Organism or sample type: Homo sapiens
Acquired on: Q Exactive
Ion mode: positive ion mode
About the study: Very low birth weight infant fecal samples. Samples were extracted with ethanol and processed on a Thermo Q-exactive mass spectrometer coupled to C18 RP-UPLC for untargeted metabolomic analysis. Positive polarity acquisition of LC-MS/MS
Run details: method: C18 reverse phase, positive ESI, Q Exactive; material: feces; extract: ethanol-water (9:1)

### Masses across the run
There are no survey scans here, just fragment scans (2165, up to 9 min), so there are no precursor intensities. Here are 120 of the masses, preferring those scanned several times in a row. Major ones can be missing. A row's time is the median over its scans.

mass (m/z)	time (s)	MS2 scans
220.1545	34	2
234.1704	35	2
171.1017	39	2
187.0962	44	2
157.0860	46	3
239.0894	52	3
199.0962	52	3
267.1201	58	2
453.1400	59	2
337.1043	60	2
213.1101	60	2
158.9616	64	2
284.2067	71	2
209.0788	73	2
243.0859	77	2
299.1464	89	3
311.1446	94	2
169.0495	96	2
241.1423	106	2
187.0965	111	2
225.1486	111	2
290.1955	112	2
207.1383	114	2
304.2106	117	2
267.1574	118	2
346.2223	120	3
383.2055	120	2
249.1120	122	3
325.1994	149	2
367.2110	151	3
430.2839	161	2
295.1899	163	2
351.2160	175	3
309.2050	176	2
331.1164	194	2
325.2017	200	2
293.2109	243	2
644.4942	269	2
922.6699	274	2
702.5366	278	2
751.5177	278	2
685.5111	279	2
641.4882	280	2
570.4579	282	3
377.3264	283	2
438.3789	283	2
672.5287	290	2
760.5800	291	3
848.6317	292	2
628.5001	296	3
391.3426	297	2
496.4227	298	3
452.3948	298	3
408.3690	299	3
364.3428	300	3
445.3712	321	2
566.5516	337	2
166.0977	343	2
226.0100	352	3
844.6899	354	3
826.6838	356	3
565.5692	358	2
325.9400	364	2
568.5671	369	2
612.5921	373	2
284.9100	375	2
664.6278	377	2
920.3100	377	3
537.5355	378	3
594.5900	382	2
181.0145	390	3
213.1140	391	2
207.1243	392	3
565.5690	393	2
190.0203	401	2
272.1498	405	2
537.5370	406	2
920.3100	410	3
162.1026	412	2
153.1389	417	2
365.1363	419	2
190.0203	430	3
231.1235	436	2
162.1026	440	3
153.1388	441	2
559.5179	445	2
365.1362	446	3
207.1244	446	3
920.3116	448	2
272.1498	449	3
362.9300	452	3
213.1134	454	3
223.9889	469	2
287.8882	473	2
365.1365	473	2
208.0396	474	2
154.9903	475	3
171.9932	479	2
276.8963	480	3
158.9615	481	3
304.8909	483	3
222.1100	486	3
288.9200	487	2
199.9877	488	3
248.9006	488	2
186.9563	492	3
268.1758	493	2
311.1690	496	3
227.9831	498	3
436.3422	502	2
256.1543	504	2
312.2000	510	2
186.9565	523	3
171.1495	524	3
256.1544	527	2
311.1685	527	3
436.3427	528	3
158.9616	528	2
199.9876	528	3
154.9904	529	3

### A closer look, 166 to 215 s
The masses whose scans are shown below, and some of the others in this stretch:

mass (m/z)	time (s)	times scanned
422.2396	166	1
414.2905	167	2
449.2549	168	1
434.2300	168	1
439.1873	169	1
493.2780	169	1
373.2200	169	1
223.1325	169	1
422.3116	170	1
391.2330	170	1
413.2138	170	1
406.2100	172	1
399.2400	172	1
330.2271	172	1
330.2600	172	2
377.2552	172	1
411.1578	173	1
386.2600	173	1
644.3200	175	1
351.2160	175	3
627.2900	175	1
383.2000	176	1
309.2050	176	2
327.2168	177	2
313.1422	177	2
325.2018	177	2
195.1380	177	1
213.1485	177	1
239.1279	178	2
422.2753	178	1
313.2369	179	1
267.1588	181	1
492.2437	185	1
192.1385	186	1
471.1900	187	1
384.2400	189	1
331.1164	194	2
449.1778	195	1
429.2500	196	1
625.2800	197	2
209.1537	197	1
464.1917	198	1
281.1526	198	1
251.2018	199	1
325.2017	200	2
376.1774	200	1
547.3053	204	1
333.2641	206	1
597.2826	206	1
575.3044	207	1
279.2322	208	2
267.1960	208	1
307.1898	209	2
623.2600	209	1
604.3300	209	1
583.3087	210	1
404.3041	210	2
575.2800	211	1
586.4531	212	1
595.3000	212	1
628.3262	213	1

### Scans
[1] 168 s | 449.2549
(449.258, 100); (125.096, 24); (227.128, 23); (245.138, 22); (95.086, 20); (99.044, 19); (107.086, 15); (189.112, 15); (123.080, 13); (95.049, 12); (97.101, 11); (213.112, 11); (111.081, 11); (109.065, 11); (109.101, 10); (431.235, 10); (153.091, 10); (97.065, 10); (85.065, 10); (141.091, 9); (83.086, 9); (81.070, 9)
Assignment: Best ion formula, uncertain: C20H42NaO7S+. This spectrum alone may not be enough to confirm it.
Peak assignments:
  81.070 C6H9+
  83.086 C6H11+
  85.065 C5H9O+
  95.049 C6H7O+
  95.086 C7H11+
  97.065 C6H9O+
  97.101 C7H13+
  99.044 C5H7O2+
  107.086 C8H11+
  109.065 C7H9O+
  109.101 C8H13+
  111.081 C7H11O+
  123.080 C8H11O+
  125.096 C8H13O+
  141.091 C8H13O2+
  153.091 C9H13O2+
  189.112 C9H17O4+
  213.112 C11H17O4+
  227.128 C12H19O4+
  449.258 precursor
Chance of each structure for C20H42O7S [M+Na]+:
  2-[2-(2-tetradecoxyethoxy)ethoxy]ethyl hydrogen sulfate, CCCCCCCCCCCCCCOCCOCCOCCOS(=O)(=O)O, p=44%
  none of these, p=56%

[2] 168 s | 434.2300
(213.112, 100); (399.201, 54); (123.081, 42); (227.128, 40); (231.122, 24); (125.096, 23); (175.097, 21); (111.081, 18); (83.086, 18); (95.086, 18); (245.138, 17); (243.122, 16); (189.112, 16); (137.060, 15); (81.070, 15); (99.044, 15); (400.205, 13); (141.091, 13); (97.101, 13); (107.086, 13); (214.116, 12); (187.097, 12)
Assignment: Low-mass fragments fit 107.086 C8H11+, 97.101 C7H13+, 95.086 C7H11+, 83.086 C6H11+, 81.070 C6H9+. No confident formula. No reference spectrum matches.

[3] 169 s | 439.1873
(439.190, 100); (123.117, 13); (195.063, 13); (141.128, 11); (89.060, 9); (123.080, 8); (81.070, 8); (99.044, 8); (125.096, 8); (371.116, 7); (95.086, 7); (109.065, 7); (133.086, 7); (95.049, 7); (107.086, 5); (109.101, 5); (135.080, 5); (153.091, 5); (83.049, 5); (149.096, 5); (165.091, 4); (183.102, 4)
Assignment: Low-mass fragments fit 123.117 C9H15+, 109.101 C8H13+, 107.086 C8H11+, 95.086 C7H11+, 89.060 C4H9O2+, 81.070 C6H9+. Often a marker: 89.060 (polyethylene glycol unit); isomers are possible. No confident formula. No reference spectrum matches.

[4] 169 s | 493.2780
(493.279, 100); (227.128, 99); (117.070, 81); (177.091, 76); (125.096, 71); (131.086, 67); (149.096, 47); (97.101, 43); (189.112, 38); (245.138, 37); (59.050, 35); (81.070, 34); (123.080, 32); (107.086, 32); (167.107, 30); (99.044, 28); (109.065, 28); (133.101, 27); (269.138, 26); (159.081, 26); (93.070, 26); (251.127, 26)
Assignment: Best ion formula, uncertain: C27H41O8+. This scan alone may not settle the call.
Peak assignments:
  59.050 C3H7O+
  81.070 C6H9+
  93.070 C7H9+
  97.101 C7H13+
  99.044 C5H7O2+
  107.086 C8H11+
  109.065 C7H9O+
  117.070 C9H9+
  123.080 C8H11O+
  125.096 C8H13O+
  131.086 C10H11+
  133.101 C10H13+
  149.096 C10H13O+
  159.081 C11H11O+
  167.107 C10H15O2+
  177.091 C11H13O2+
  189.112 C9H17O4+
  227.128 C12H19O4+
  245.138 C12H21O5+
  251.127 C14H19O4+
  269.138 C14H21O5+
  493.279 precursor

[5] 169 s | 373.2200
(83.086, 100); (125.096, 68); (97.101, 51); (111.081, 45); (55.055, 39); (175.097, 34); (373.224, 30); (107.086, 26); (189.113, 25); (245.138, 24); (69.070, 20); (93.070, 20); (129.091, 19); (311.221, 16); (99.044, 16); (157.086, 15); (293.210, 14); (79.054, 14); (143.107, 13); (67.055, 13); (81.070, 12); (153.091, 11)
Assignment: Likely formula C19H32O7 ([M+H]+, ion C19H33O7+).
Peak assignments:
  55.055 C4H7+
  67.055 C5H7+
  69.070 C5H9+
  79.054 C6H7+
  81.070 C6H9+
  83.086 C6H11+
  93.070 C7H9+
  97.101 C7H13+
  99.044 C5H7O2+
  107.086 C8H11+
  111.081 C7H11O+
  125.096 C8H13O+
  129.091 C7H13O2+
  143.107 C8H15O2+
  153.091 C9H13O2+
  157.086 C8H13O3+
  175.097 C8H15O4+
  189.113 C9H17O4+
  245.138 C12H21O5+
  293.210 C18H29O3+ loss of CH4O4
  311.221 C18H31O4+ loss of CH2O3
  373.224 precursor

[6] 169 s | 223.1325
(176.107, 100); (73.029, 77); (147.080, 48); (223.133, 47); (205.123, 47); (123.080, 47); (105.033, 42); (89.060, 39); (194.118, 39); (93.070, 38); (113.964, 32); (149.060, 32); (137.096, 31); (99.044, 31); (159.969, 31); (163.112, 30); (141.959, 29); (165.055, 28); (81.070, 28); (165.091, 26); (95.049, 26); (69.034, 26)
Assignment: Likely formula C13H18O3 ([M+H]+, ion C13H19O3+).
Peak assignments:
  69.034 C4H5O+
  73.029 C3H5O2+
  81.070 C6H9+
  93.070 C7H9+
  95.049 C6H7O+
  99.044 C5H7O2+
  105.033 C7H5O+
  123.080 C8H11O+
  137.096 C9H13O+ loss of C4H6O2
  147.080 C10H11O+ loss of C3H8O2
  149.060 C9H9O2+ loss of C4H10O
  163.112 C11H15O+ loss of C2H4O2
  165.055 C9H9O3+ loss of C4H10
  165.091 C10H13O2+ loss of C3H6O
  205.123 C13H17O2+ loss of H2O
  223.133 precursor

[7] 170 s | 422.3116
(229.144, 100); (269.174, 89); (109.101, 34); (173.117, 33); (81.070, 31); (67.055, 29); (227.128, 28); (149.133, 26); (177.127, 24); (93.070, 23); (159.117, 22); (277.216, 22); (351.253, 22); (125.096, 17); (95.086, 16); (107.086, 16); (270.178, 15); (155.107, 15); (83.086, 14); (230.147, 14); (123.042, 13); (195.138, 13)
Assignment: Likely the lipid MG 18:1;O3 (C21H40O7, [M+NH4]+).
Peak assignments:
  67.055 C5H7+
  81.070 C6H9+
  83.086 C6H11+
  93.070 C7H9+
  95.086 C7H11+
  107.086 C8H11+
  109.101 C8H13+
  125.096 C8H13O+
  149.133 C11H17+
  155.107 C9H15O2+
  159.117 C12H15+
  173.117 C9H17O3+
  177.127 C12H17O+
  195.138 C12H19O2+
  227.128 C12H19O4+
  229.144 C12H21O4+
  277.216 C18H29O2+
  351.253 C21H35O4+

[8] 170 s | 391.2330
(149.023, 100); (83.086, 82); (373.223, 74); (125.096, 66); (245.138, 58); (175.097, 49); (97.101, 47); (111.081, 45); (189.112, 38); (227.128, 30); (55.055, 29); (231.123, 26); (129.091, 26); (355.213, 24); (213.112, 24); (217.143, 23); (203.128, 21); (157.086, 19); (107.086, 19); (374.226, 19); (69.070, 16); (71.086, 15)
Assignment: Best ion formula, uncertain: C19H35O8+.
Peak assignments:
  55.055 C4H7+
  69.070 C5H9+
  71.086 C5H11+
  83.086 C6H11+
  97.101 C7H13+
  107.086 C8H11+
  111.081 C7H11O+
  125.096 C8H13O+
  129.091 C7H13O2+
  149.023 C8H5O3+
  157.086 C8H13O3+
  175.097 C8H15O4+
  189.112 C9H17O4+
  203.128 C10H19O4+
  213.112 C11H17O4+
  217.143 C11H21O4+
  227.128 C12H19O4+
  231.123 C11H19O5+
  245.138 C12H21O5+
  355.213 C19H31O6+ loss of 2 H2O
  373.223 C19H33O7+ loss of H2O

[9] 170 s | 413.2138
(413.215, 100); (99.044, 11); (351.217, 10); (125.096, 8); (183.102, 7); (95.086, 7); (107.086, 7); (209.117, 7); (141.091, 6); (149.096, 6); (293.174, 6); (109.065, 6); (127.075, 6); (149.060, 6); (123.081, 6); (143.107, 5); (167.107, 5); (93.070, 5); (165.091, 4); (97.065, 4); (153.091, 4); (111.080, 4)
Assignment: Likely formula C19H34O8 ([M+Na]+, ion C19H34NaO8+). This scan alone may not settle the call.
Peak assignments:
  93.070 C7H9+
  95.086 C7H11+
  97.065 C6H9O+
  99.044 C5H7O2+
  107.086 C8H11+
  109.065 C7H9O+
  111.080 C7H11O+
  123.081 C8H11O+
  125.096 C8H13O+
  127.075 C7H11O2+
  141.091 C8H13O2+
  143.107 C8H15O2+
  149.060 C9H9O2+
  149.096 C10H13O+
  153.091 C9H13O2+
  165.091 C10H13O2+
  167.107 C10H15O2+
  183.102 C10H15O3+
  209.117 C12H17O3+
  351.217 C18H32NaO5+ loss of CH2O3
  413.215 precursor

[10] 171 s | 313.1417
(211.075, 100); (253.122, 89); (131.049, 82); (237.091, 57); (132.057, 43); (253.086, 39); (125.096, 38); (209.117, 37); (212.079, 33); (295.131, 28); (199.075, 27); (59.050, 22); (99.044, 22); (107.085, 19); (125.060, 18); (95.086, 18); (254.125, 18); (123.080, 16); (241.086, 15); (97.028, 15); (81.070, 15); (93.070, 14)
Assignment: Best ion formula, uncertain: C17H22NaO4+. This scan alone may not settle the call.
Peak assignments:
  59.050 C3H7O+
  81.070 C6H9+
  93.070 C7H9+
  95.086 C7H11+
  97.028 C5H5O2+
  99.044 C5H7O2+
  107.085 C8H11+
  123.080 C8H11O+
  125.060 C7H9O2+
  125.096 C8H13O+
  131.049 C9H7O+
  132.057 C9H8O+•
  199.075 C13H11O2+
  209.117 C12H17O3+
  211.075 C14H11O2+
  253.122 C17H17O2+
  295.131 C17H20NaO3+ loss of H2O

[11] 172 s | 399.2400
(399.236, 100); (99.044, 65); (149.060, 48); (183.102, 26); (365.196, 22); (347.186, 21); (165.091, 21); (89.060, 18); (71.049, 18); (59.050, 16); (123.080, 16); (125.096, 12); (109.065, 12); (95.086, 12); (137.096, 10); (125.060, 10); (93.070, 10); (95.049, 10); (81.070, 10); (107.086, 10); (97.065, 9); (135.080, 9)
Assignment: Best ion formula, uncertain: C21H35O7+.
Peak assignments:
  59.050 C3H7O+
  71.049 C4H7O+
  81.070 C6H9+
  89.060 C4H9O2+
  93.070 C7H9+
  95.049 C6H7O+
  95.086 C7H11+
  97.065 C6H9O+
  99.044 C5H7O2+
  107.086 C8H11+
  109.065 C7H9O+
  123.080 C8H11O+
  125.060 C7H9O2+
  125.096 C8H13O+
  135.080 C9H11O+
  137.096 C9H13O+
  149.060 C9H9O2+
  165.091 C10H13O2+
  183.102 C10H15O3+
  347.186 C20H27O5+
  365.196 C20H29O6+
  399.236 precursor
Chance of each structure for C21H34O7 [M+H]+:
  CCCCOCCOCCOCCOCCOCCOC(=O)c1ccccc1, p=46%
  none of these, p=54%

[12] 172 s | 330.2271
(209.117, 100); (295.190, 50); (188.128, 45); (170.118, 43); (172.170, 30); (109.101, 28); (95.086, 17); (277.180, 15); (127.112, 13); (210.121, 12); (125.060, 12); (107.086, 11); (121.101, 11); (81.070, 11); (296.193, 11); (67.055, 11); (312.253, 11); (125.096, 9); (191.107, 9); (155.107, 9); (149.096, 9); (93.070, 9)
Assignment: Composition C17H32NO5+; not identified further.
Peak assignments:
  67.055 C5H7+
  81.070 C6H9+
  93.070 C7H9+
  95.086 C7H11+
  107.086 C8H11+
  109.101 C8H13+
  121.101 C9H13+
  125.060 C7H9O2+
  125.096 C8H13O+
  127.112 C8H15O+
  149.096 C10H13O+
  155.107 C9H15O2+
  170.118 C9H16NO2+
  172.170 C10H22NO+
  188.128 C9H18NO3+
  277.180 C17H25O3+ loss of 2 H2O + NH3
  295.190 C17H27O4+ loss of H2O + NH3

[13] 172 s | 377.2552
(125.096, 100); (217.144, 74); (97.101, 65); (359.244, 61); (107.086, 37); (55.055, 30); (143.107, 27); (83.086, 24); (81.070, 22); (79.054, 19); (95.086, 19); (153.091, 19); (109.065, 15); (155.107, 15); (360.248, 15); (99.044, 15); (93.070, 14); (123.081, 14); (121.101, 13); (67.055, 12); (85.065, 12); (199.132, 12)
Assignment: Best ion formula, uncertain: C19H37O7+.
Peak assignments:
  55.055 C4H7+
  67.055 C5H7+
  79.054 C6H7+
  81.070 C6H9+
  83.086 C6H11+
  85.065 C5H9O+
  93.070 C7H9+
  95.086 C7H11+
  97.101 C7H13+
  99.044 C5H7O2+
  107.086 C8H11+
  109.065 C7H9O+
  121.101 C9H13+
  123.081 C8H11O+
  125.096 C8H13O+
  143.107 C8H15O2+
  153.091 C9H13O2+
  155.107 C9H15O2+
  199.132 C11H19O3+
  217.144 C11H21O4+
  359.244 C19H35O6+ loss of H2O

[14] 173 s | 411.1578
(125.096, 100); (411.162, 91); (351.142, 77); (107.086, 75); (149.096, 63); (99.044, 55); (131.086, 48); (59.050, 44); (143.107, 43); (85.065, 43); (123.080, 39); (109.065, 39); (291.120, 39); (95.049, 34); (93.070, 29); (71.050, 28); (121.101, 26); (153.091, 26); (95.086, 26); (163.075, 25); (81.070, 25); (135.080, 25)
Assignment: Low-mass fragments fit 131.086 C10H11+, 121.101 C9H13+, 107.086 C8H11+, 95.086 C7H11+, 93.070 C7H9+, 81.070 C6H9+, 59.050 C3H7O+. Formula candidates: C20H28O7P+ 0.43. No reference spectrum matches.

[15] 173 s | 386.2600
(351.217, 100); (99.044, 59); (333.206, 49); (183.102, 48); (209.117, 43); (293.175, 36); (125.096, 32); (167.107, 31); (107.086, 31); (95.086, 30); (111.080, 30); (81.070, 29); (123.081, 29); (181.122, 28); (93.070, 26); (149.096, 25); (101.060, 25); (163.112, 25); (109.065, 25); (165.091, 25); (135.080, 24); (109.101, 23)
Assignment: Low-mass fragments fit 109.101 C8H13+, 107.086 C8H11+, 95.086 C7H11+, 93.070 C7H9+, 81.070 C6H9+. No confident formula. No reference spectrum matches.

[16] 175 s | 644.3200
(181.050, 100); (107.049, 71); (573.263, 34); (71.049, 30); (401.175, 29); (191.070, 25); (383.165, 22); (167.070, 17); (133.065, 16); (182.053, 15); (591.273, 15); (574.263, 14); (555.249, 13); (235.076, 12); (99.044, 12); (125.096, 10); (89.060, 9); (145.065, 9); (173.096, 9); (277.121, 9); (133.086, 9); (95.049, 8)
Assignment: Low-mass fragments fit 89.060 C4H9O2+. No confident formula. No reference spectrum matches.

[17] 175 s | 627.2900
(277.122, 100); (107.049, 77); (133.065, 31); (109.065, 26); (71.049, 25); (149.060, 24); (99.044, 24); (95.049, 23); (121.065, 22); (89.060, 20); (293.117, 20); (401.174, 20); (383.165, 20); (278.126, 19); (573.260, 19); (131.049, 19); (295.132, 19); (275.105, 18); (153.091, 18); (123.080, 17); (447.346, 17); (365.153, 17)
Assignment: Mass differences fit 3 H2O to 573.260. Low-mass fragments fit 89.060 C4H9O2+. Often a marker: 89.060 (polyethylene glycol unit); isomers are possible. No confident formula. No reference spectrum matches.

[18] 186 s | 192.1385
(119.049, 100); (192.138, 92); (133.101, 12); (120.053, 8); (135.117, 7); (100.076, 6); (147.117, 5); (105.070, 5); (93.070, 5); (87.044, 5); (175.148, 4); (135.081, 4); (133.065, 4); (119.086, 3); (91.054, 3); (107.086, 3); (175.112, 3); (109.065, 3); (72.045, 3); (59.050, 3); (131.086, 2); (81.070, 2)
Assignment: [M+H]+ of C12H17NO. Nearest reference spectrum DEET, c1(C)cccc(C(=O)N(CC)CC)c1; the fit is partial, so an isomer is as likely. Compound class: Benzene and substituted derivatives.
Peak assignments:
  72.045 C3H6NO+
  91.054 C7H7+
  100.076 C5H10NO+ loss of C7H8
  109.065 C7H9O+ loss of C5H9N
  119.049 C8H7O+ loss of C4H11N
  192.138 precursor

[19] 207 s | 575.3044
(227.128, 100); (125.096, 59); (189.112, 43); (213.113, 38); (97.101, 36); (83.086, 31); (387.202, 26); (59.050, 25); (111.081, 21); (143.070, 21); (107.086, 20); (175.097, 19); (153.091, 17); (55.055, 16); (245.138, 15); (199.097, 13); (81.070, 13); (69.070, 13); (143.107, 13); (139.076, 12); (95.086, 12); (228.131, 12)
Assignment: Composition C28H47O12+; not identified further. Another ion of the same compound would help confirm this.
Peak assignments:
  55.055 C4H7+
  59.050 C3H7O+
  69.070 C5H9+
  81.070 C6H9+
  83.086 C6H11+
  95.086 C7H11+
  97.101 C7H13+
  107.086 C8H11+
  111.081 C7H11O+
  125.096 C8H13O+
  139.076 C8H11O2+
  143.070 C7H11O3+
  143.107 C8H15O2+
  153.091 C9H13O2+
  175.097 C8H15O4+
  189.112 C9H17O4+
  199.097 C10H15O4+
  213.113 C11H17O4+
  227.128 C12H19O4+
  245.138 C12H21O5+
  387.202 C19H31O8+

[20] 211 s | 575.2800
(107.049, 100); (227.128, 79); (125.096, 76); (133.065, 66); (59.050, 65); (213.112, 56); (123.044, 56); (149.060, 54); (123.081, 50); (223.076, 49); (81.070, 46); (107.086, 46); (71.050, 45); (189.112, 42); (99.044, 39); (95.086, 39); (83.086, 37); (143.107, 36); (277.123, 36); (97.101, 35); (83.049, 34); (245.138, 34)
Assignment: Formula candidates: C38H39O5+ 0.50; C26H43N2O12+ 0.29. Top candidate: [M+H]+ of C38H38O5. If C38H39O5+: assigned product ions: 277.123 C19H17O2+, 245.138 C12H21O5+, 227.128 C12H19O4+, 223.076 C15H11O2+, 213.112 C11H17O4+, 189.112 C9H17O4+, 149.060 C9H9O2+, 143.107 C8H15O2+, 133.065 C9H9O+, 125.096 C8H13O+, 123.081 C8H11O+, 123.044 C7H7O2+, 107.086 C8H11+, 107.049 C7H7O+, 99.044 C5H7O2+, 97.101 C7H13+, 95.086 C7H11+, 83.086 C6H11+, 83.049 C5H7O+, 81.070 C6H9+, 71.050 C4H7O+, 59.050 C3H7O+. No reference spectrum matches.

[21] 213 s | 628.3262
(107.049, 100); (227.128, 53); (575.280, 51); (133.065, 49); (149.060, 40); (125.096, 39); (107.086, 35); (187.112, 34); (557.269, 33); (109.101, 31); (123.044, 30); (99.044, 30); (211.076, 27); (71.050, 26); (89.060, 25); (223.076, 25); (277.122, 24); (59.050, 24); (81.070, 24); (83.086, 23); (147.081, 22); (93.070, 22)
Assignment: Composition C29H51NNaO12+; not identified further. Another ion of the same compound would help confirm this.
Peak assignments:
  59.050 C3H7O+
  71.050 C4H7O+
  81.070 C6H9+
  83.086 C6H11+
  89.060 C4H9O2+
  93.070 C7H9+
  99.044 C5H7O2+
  107.049 C7H7O+
  107.086 C8H11+
  109.101 C8H13+
  123.044 C7H7O2+
  125.096 C8H13O+
  133.065 C9H9O+
  147.081 C10H11O+
  149.060 C9H9O2+
  187.112 C13H15O+
  211.076 C14H11O2+
  223.076 C15H11O2+
  227.128 C12H19O4+

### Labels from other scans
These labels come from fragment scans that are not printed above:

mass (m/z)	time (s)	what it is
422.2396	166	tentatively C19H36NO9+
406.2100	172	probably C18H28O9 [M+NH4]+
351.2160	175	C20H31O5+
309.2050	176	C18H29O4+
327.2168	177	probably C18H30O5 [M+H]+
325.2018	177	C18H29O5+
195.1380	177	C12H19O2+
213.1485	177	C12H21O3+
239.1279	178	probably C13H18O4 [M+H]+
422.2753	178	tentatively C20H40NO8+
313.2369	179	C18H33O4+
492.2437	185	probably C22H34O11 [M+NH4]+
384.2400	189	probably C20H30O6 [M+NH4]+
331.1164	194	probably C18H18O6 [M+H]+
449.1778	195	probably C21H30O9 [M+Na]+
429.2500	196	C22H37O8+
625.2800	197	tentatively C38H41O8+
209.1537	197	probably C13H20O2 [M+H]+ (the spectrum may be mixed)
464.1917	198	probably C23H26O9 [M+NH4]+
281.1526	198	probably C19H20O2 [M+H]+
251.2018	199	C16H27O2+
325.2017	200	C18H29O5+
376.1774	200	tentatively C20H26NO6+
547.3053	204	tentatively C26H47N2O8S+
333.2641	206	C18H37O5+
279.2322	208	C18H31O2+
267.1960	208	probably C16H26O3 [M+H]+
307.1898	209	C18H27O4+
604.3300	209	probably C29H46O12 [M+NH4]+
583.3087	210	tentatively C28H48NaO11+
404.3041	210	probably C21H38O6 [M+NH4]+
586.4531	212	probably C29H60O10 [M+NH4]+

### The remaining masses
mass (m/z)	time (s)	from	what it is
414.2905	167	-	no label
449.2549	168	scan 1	tentatively C20H42NaO7S+
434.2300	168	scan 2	no label
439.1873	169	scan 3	no label
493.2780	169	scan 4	tentatively C27H41O8+
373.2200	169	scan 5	probably C19H32O7 [M+H]+
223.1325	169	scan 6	probably C13H18O3 [M+H]+
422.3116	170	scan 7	likely MG 18:1;O3, C21H40O7 [M+NH4]+
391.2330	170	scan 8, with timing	probably [M+H]+ of the molecule that gives 413.2138 (C19H34O8)
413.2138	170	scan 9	probably C19H34O8 [M+Na]+
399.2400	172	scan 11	tentatively C21H35O7+
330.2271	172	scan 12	C17H32NO5+
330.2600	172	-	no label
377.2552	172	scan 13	tentatively C19H37O7+
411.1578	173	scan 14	no label
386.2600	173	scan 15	no label
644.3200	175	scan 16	no label
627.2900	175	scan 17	no label
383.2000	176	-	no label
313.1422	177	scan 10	tentatively C17H22NaO4+
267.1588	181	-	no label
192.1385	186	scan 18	tentatively DEET or an isomer, C12H17NO [M+H]+
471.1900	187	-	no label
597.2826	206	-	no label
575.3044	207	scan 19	probably C28H47O12+
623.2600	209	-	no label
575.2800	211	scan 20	no label
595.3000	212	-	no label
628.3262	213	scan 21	probably C29H51NNaO12+

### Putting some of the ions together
- At 170 s, 2 masses probably come from one molecule, C19H34O8: 413.2138 [M+Na]+ and 391.2330 [M+H]+.